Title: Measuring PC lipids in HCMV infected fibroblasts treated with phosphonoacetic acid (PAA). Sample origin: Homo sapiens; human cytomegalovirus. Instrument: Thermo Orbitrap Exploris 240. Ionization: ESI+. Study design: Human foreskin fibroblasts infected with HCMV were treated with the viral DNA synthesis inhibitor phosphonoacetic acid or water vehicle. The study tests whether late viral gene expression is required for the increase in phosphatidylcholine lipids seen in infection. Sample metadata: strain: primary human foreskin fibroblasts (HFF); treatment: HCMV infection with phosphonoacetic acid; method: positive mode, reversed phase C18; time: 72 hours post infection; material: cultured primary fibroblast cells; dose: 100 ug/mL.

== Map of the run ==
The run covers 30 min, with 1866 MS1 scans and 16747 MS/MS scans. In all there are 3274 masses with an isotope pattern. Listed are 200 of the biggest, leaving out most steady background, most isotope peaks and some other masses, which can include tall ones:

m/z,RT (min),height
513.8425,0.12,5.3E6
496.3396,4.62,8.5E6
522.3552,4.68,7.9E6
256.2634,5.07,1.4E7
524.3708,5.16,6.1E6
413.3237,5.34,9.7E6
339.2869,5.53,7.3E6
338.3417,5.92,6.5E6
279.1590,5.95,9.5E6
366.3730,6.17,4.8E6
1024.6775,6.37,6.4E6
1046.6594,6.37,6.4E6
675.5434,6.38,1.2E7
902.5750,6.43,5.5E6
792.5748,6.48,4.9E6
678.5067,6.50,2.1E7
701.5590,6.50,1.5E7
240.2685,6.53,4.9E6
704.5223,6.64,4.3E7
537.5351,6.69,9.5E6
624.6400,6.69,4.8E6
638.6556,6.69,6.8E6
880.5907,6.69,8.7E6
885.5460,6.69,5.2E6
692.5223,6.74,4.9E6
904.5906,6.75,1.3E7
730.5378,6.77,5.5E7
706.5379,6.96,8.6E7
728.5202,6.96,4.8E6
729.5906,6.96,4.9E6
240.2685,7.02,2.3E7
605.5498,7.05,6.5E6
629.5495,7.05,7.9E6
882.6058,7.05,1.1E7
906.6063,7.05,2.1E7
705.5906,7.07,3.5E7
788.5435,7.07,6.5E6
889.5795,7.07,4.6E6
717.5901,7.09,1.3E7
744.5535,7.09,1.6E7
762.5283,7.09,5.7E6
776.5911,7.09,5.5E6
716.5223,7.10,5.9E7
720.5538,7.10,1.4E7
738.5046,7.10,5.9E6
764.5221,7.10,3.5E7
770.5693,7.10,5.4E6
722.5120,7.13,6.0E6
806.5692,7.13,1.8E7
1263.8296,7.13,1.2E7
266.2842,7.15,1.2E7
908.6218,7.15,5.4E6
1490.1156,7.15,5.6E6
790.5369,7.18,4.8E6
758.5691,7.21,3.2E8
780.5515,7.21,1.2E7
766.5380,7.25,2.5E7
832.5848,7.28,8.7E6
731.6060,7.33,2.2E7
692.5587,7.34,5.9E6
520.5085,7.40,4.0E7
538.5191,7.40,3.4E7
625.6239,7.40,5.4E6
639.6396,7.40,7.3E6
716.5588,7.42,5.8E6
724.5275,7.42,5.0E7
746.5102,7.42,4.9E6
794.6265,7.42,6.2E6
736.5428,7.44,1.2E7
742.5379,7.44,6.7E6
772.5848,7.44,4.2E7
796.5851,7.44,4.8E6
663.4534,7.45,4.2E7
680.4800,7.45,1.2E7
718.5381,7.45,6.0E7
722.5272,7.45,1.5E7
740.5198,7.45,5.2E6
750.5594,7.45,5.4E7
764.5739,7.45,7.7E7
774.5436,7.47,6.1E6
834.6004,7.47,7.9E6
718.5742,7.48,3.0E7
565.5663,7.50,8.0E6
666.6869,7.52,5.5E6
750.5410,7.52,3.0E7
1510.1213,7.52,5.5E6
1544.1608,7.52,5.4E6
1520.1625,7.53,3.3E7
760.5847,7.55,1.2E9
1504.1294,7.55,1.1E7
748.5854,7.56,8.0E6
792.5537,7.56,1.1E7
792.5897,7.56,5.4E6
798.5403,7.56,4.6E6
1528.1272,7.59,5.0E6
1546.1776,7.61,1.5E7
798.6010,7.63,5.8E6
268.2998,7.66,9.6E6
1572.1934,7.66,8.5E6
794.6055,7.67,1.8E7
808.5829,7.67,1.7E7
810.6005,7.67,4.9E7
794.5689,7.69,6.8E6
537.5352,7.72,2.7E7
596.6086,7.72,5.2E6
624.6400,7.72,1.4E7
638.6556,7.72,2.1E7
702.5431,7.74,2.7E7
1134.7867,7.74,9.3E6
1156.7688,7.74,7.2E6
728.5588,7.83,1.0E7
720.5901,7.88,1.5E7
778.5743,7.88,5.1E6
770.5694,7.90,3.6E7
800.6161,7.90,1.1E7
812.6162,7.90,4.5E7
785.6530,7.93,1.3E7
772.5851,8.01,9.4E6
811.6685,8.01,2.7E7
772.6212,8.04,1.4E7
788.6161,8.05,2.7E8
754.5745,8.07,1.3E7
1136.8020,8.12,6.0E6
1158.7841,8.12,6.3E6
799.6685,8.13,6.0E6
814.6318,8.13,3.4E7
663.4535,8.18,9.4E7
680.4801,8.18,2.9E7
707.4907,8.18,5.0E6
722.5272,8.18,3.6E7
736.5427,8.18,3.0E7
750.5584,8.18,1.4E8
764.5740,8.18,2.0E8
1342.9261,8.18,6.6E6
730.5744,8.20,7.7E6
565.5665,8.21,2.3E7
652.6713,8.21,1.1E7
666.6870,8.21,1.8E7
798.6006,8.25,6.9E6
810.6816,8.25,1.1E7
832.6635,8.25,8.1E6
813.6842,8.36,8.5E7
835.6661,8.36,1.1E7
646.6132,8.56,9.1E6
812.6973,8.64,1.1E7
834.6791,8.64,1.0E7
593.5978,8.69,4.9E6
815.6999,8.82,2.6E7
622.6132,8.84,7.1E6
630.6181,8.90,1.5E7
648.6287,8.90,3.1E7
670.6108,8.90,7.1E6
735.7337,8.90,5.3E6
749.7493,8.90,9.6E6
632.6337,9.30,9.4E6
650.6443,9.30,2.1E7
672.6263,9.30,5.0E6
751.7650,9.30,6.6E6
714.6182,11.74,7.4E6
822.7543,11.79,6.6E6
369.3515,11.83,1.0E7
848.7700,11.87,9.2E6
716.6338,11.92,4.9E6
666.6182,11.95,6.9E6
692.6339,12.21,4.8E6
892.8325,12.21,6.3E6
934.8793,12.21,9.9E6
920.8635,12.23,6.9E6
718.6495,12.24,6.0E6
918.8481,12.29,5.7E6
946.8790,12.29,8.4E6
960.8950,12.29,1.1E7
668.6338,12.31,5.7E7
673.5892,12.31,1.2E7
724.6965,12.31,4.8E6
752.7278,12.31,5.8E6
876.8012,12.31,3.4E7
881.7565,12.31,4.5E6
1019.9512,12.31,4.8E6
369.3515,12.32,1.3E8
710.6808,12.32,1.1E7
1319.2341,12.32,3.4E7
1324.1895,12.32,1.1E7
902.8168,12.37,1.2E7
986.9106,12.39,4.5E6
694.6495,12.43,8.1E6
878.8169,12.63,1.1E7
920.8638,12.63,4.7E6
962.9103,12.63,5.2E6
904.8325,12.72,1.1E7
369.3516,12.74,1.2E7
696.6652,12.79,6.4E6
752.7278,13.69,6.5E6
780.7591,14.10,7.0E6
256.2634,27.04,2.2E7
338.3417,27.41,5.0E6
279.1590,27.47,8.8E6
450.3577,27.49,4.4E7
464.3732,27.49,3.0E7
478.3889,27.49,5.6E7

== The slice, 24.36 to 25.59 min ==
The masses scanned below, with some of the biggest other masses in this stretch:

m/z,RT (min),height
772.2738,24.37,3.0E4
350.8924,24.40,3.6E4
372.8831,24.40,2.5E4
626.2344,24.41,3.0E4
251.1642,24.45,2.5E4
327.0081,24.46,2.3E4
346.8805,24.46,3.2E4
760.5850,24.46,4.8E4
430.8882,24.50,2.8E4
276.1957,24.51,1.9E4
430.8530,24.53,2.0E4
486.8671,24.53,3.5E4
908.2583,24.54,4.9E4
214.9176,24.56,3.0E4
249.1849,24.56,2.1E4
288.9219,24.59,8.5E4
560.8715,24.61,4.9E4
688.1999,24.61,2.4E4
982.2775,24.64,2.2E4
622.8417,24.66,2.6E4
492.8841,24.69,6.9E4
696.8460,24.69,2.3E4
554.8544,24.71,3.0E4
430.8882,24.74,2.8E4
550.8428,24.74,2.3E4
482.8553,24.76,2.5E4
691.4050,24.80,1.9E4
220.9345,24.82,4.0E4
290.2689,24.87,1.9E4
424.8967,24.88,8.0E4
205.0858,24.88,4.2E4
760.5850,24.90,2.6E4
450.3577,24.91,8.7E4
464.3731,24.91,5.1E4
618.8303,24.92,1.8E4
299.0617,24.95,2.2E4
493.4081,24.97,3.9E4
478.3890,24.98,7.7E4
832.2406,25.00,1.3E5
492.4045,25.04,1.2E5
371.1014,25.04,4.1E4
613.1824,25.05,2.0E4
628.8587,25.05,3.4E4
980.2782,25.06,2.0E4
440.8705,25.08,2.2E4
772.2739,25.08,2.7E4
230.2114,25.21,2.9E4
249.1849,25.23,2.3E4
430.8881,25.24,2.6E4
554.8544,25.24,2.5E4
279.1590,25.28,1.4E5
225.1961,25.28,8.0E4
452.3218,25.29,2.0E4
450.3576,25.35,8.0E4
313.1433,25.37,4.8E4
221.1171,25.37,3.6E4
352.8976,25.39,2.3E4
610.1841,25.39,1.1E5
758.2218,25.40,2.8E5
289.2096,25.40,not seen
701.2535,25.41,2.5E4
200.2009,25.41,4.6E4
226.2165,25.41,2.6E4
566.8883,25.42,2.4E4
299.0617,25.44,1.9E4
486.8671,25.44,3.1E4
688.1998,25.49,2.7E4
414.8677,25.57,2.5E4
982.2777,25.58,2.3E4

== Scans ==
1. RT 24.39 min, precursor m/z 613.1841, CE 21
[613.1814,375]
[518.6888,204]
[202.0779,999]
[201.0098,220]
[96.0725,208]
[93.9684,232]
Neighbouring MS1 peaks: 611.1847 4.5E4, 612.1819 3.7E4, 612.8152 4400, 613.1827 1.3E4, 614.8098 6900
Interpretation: Ranked ion formulas (unconfirmed): C19H38N2O18P+, score 0.12.

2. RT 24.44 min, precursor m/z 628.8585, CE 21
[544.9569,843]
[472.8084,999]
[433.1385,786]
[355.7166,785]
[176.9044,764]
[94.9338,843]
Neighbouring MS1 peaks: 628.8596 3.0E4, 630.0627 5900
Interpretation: Likely inorganic or metal-containing ion. (p = 0.65)

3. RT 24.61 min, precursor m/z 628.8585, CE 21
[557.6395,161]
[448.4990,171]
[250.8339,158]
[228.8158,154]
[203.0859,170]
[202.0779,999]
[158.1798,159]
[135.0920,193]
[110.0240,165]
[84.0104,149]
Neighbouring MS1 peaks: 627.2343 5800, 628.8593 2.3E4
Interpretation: Unknown.

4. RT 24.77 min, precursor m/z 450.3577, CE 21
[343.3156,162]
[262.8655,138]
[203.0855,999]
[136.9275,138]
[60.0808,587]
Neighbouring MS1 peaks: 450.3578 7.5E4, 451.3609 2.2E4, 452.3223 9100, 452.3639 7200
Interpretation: Ion formula probably C27H48NO4+.

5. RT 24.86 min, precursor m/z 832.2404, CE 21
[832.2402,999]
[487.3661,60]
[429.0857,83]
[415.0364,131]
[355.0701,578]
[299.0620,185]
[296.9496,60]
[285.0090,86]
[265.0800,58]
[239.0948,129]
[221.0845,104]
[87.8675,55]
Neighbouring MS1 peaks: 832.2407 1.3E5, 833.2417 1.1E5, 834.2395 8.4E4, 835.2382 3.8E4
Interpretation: Likely siloxane background ion. (p = 0.95)

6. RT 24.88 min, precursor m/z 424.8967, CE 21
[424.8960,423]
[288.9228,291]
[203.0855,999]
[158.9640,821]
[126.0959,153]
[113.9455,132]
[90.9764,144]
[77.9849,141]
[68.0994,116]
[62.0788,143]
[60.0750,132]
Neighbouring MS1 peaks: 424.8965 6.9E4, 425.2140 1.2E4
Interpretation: Likely inorganic or metal-containing ion. This scan alone may not settle the call. (p = 0.78)

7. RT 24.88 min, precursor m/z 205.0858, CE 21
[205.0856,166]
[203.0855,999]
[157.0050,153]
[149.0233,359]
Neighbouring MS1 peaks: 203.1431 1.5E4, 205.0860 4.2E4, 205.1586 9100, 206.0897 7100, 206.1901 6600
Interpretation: Ion formula probably C12H13O3+.

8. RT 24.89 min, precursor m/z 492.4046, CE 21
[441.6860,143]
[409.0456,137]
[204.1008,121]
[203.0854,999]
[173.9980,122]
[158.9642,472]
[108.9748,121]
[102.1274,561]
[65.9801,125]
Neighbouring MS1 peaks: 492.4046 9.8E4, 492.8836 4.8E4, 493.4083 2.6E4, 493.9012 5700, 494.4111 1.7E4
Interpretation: Ion formula probably C30H54NO4+. This scan alone may not settle the call.

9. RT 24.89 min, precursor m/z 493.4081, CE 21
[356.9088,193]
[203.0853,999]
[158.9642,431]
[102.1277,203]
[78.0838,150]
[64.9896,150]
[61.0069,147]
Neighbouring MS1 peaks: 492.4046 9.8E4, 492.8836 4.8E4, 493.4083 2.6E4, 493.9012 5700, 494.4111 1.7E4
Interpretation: Ion formula probably C30H54NO4+. What was isolated is the M+1 isotope of that ion. The spectrum may be mixed.

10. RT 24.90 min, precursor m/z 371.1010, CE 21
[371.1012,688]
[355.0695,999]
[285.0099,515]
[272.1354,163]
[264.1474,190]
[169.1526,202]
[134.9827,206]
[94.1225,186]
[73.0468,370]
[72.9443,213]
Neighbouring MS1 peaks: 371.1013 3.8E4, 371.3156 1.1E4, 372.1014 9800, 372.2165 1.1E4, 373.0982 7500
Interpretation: Likely siloxane background ion. This scan alone may not settle the call. (p = 0.93)

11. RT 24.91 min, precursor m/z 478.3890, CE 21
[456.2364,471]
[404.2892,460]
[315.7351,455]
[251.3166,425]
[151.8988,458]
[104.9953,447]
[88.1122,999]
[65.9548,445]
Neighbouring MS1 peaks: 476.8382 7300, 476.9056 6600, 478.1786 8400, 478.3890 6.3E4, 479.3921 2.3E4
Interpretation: Ion formula probably C29H52NO4+. Some main peaks are unassigned, so the spectrum may be mixed.

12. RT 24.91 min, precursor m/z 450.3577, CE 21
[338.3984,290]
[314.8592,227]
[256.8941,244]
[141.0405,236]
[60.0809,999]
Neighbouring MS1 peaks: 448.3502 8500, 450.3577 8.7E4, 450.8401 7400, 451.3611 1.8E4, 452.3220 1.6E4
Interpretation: Ion formula probably C27H48NO4+. (p = 0.71).
Peak assignments:
- 60.0809 C3H10N+

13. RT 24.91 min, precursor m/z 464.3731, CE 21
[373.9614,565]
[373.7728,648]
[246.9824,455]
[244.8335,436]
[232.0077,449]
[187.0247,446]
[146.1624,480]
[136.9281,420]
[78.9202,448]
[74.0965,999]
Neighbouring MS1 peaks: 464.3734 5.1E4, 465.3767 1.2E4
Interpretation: Ion formula probably C28H50NO4+. This scan alone may not settle the call. Some main peaks are unassigned, so the spectrum may be mixed.

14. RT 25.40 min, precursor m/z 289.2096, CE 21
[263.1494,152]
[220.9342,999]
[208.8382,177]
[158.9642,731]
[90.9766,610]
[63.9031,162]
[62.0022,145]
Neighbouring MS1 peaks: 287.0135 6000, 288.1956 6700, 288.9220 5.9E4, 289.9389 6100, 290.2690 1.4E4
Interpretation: Likely inorganic or metal-containing ion. (p = 0.80)

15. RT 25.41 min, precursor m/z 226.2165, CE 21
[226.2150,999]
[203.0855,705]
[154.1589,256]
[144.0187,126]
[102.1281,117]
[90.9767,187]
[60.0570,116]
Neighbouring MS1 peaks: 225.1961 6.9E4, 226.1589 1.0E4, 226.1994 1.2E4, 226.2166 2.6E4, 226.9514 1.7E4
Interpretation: Not annotated. The spectrum may be mixed.

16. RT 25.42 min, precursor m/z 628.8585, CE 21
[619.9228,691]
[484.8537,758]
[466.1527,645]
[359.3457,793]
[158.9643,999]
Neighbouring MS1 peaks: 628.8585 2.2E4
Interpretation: Likely inorganic or metal-containing ion. (p = 0.65)

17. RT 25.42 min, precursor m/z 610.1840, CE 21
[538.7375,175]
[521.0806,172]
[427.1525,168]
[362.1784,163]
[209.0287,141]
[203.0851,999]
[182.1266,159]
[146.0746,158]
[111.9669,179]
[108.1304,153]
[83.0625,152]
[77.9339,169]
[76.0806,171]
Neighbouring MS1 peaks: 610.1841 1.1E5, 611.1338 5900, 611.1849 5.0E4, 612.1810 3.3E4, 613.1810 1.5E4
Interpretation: Likely siloxane background ion. This scan alone may not settle the call. (p = 0.93)

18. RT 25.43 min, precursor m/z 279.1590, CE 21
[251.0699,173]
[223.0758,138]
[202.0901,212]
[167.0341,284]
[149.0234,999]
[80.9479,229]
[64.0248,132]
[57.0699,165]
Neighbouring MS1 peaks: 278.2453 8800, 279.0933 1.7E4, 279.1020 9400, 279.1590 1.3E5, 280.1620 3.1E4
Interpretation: Ion C16H23O4+, likely [M+H]+ of C16H22O4; structure open. (p = 0.86). Class: Benzene and substituted derivatives. This scan alone may not settle the call.
Ranked candidates for C16H22O4 [M+H]+:
- Octyl hydrogen phthalate, CCCCCCCCOC(=O)c1ccccc1C(=O)O (19%)
- Diisobutyl phthalate, CC(C)COC(=O)c1ccccc1C(=O)OCC(C)C (4%)
- O=C1CCC2(CC1)OOC1(O2)C2CC3CC(C2)CC1C3 (3%)
- other (74%)
Peak assignments:
- 57.0699 C4H9+
- 149.0234 C8H5O3+
- 167.0341 C8H7O4+

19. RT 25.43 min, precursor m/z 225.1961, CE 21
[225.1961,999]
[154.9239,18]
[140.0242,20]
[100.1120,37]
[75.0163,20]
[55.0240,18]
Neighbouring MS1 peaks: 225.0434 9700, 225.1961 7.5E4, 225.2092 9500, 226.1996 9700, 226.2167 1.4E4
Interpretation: Ion formula probably C13H25N2O+.

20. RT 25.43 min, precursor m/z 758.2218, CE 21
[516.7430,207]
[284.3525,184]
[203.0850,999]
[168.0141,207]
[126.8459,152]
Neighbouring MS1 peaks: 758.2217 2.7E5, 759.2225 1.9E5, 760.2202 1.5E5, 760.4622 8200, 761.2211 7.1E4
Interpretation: Likely siloxane background ion. This scan alone may not settle the call. (p = 0.93)

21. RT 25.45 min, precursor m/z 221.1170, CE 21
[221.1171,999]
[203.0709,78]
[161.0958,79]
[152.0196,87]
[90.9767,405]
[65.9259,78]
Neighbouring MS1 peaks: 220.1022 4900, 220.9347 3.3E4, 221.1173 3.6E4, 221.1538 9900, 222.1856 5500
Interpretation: Ion formula probably C13H17O3+. This scan alone may not settle the call. The spectrum may be mixed.

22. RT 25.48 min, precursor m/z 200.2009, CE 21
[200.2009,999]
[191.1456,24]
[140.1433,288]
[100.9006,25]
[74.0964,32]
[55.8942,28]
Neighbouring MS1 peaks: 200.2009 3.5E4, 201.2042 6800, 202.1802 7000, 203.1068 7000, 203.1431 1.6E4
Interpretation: Ion C12H26NO+, likely [M+H]+ of C12H25NO; structure open. (p = 0.74).
Peak assignments:
- 74.0964 C4H12N+
- 140.1433 C9H18N+ (loss of C3H8O)
- 200.2009 precursor

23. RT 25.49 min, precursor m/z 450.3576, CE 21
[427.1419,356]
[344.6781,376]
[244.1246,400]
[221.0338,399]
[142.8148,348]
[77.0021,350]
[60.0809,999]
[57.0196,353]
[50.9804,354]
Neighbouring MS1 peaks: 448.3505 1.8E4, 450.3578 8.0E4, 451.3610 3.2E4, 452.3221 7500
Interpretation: Ion formula probably C27H48NO4+. This scan alone may not settle the call.

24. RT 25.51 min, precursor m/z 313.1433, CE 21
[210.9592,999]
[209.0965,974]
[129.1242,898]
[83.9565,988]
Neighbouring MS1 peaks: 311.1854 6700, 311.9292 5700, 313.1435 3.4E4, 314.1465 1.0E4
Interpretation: Ion formula probably C19H21O4+. Some main peaks are unassigned, so the spectrum may be mixed.

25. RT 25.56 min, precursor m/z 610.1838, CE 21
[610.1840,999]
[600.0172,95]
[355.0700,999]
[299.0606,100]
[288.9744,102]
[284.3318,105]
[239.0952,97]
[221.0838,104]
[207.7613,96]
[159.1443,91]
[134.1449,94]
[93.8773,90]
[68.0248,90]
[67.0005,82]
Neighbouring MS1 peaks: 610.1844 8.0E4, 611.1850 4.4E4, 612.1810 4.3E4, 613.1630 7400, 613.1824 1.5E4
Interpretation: Likely siloxane background ion. This scan alone may not settle the call. (p = 0.93)

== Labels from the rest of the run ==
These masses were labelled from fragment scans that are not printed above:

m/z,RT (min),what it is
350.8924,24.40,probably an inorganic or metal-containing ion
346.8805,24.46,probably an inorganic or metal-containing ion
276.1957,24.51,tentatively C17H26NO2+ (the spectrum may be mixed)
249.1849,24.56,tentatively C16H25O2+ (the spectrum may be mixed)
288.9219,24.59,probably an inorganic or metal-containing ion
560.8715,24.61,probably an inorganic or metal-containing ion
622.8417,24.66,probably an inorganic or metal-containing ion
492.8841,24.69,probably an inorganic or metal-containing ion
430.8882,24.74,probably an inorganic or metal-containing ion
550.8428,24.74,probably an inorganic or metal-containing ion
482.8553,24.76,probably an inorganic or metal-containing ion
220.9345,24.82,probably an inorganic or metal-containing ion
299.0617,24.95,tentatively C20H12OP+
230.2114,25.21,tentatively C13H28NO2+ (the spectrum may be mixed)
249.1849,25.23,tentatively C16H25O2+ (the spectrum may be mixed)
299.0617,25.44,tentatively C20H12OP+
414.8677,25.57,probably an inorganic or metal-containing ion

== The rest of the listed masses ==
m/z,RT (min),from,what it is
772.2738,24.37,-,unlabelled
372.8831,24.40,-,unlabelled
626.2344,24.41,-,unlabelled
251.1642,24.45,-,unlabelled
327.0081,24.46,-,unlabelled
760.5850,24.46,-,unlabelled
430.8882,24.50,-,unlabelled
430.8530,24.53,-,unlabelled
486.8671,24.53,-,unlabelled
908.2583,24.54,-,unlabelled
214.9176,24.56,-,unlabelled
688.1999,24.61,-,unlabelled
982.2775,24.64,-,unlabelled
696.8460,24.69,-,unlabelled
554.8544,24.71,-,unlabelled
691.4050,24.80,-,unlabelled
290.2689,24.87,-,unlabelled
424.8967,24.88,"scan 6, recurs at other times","probably an inorganic or metal-containing ion (perhaps background, or a peak's tail)"
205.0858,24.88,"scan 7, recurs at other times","tentatively C12H13O3+ (perhaps background, or a peak's tail)"
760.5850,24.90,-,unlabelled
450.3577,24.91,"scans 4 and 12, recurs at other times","tentatively C27H48NO4+ (perhaps background, or a peak's tail)"
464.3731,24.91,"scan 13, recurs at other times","tentatively C28H50NO4+ (the spectrum may be mixed) (perhaps background, or a peak's tail)"
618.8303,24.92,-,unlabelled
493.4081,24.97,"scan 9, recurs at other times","perhaps an isotope peak of C30H54NO4+ (perhaps background, or a peak's tail)"
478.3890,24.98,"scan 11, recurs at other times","tentatively C29H52NO4+ (the spectrum may be mixed) (perhaps background, or a peak's tail)"
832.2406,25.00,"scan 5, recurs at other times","probably a siloxane background ion (perhaps background, or a peak's tail)"
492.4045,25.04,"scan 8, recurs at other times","tentatively C30H54NO4+ (perhaps background, or a peak's tail)"
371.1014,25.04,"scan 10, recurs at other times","probably a siloxane background ion (perhaps background, or a peak's tail)"
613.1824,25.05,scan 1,unlabelled
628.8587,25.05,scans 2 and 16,probably an inorganic or metal-containing ion
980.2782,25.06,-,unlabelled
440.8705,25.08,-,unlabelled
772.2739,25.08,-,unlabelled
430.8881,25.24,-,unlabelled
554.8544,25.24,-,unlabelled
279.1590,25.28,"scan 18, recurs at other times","probably C16H22O4 [M+H]+ (perhaps background, or a peak's tail)"
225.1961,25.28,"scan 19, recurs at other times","tentatively C13H25N2O+ (perhaps background, or a peak's tail)"
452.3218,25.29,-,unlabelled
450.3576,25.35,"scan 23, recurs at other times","tentatively C27H48NO4+ (perhaps background, or a peak's tail)"
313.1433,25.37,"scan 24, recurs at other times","tentatively C19H21O4+ (the spectrum may be mixed) (perhaps background, or a peak's tail)"
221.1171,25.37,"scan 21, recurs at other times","tentatively C13H17O3+ (the spectrum may be mixed) (perhaps background, or a peak's tail)"
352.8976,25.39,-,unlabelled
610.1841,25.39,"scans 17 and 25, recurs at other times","probably a siloxane background ion (perhaps background, or a peak's tail)"
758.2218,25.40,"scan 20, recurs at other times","probably a siloxane background ion (perhaps background, or a peak's tail)"
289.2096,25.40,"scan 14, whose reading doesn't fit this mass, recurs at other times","unlabelled (perhaps background, or a peak's tail)"
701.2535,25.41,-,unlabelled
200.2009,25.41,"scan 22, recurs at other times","probably C12H25NO [M+H]+ (perhaps background, or a peak's tail)"
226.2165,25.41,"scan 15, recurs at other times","unlabelled (perhaps background, or a peak's tail)"
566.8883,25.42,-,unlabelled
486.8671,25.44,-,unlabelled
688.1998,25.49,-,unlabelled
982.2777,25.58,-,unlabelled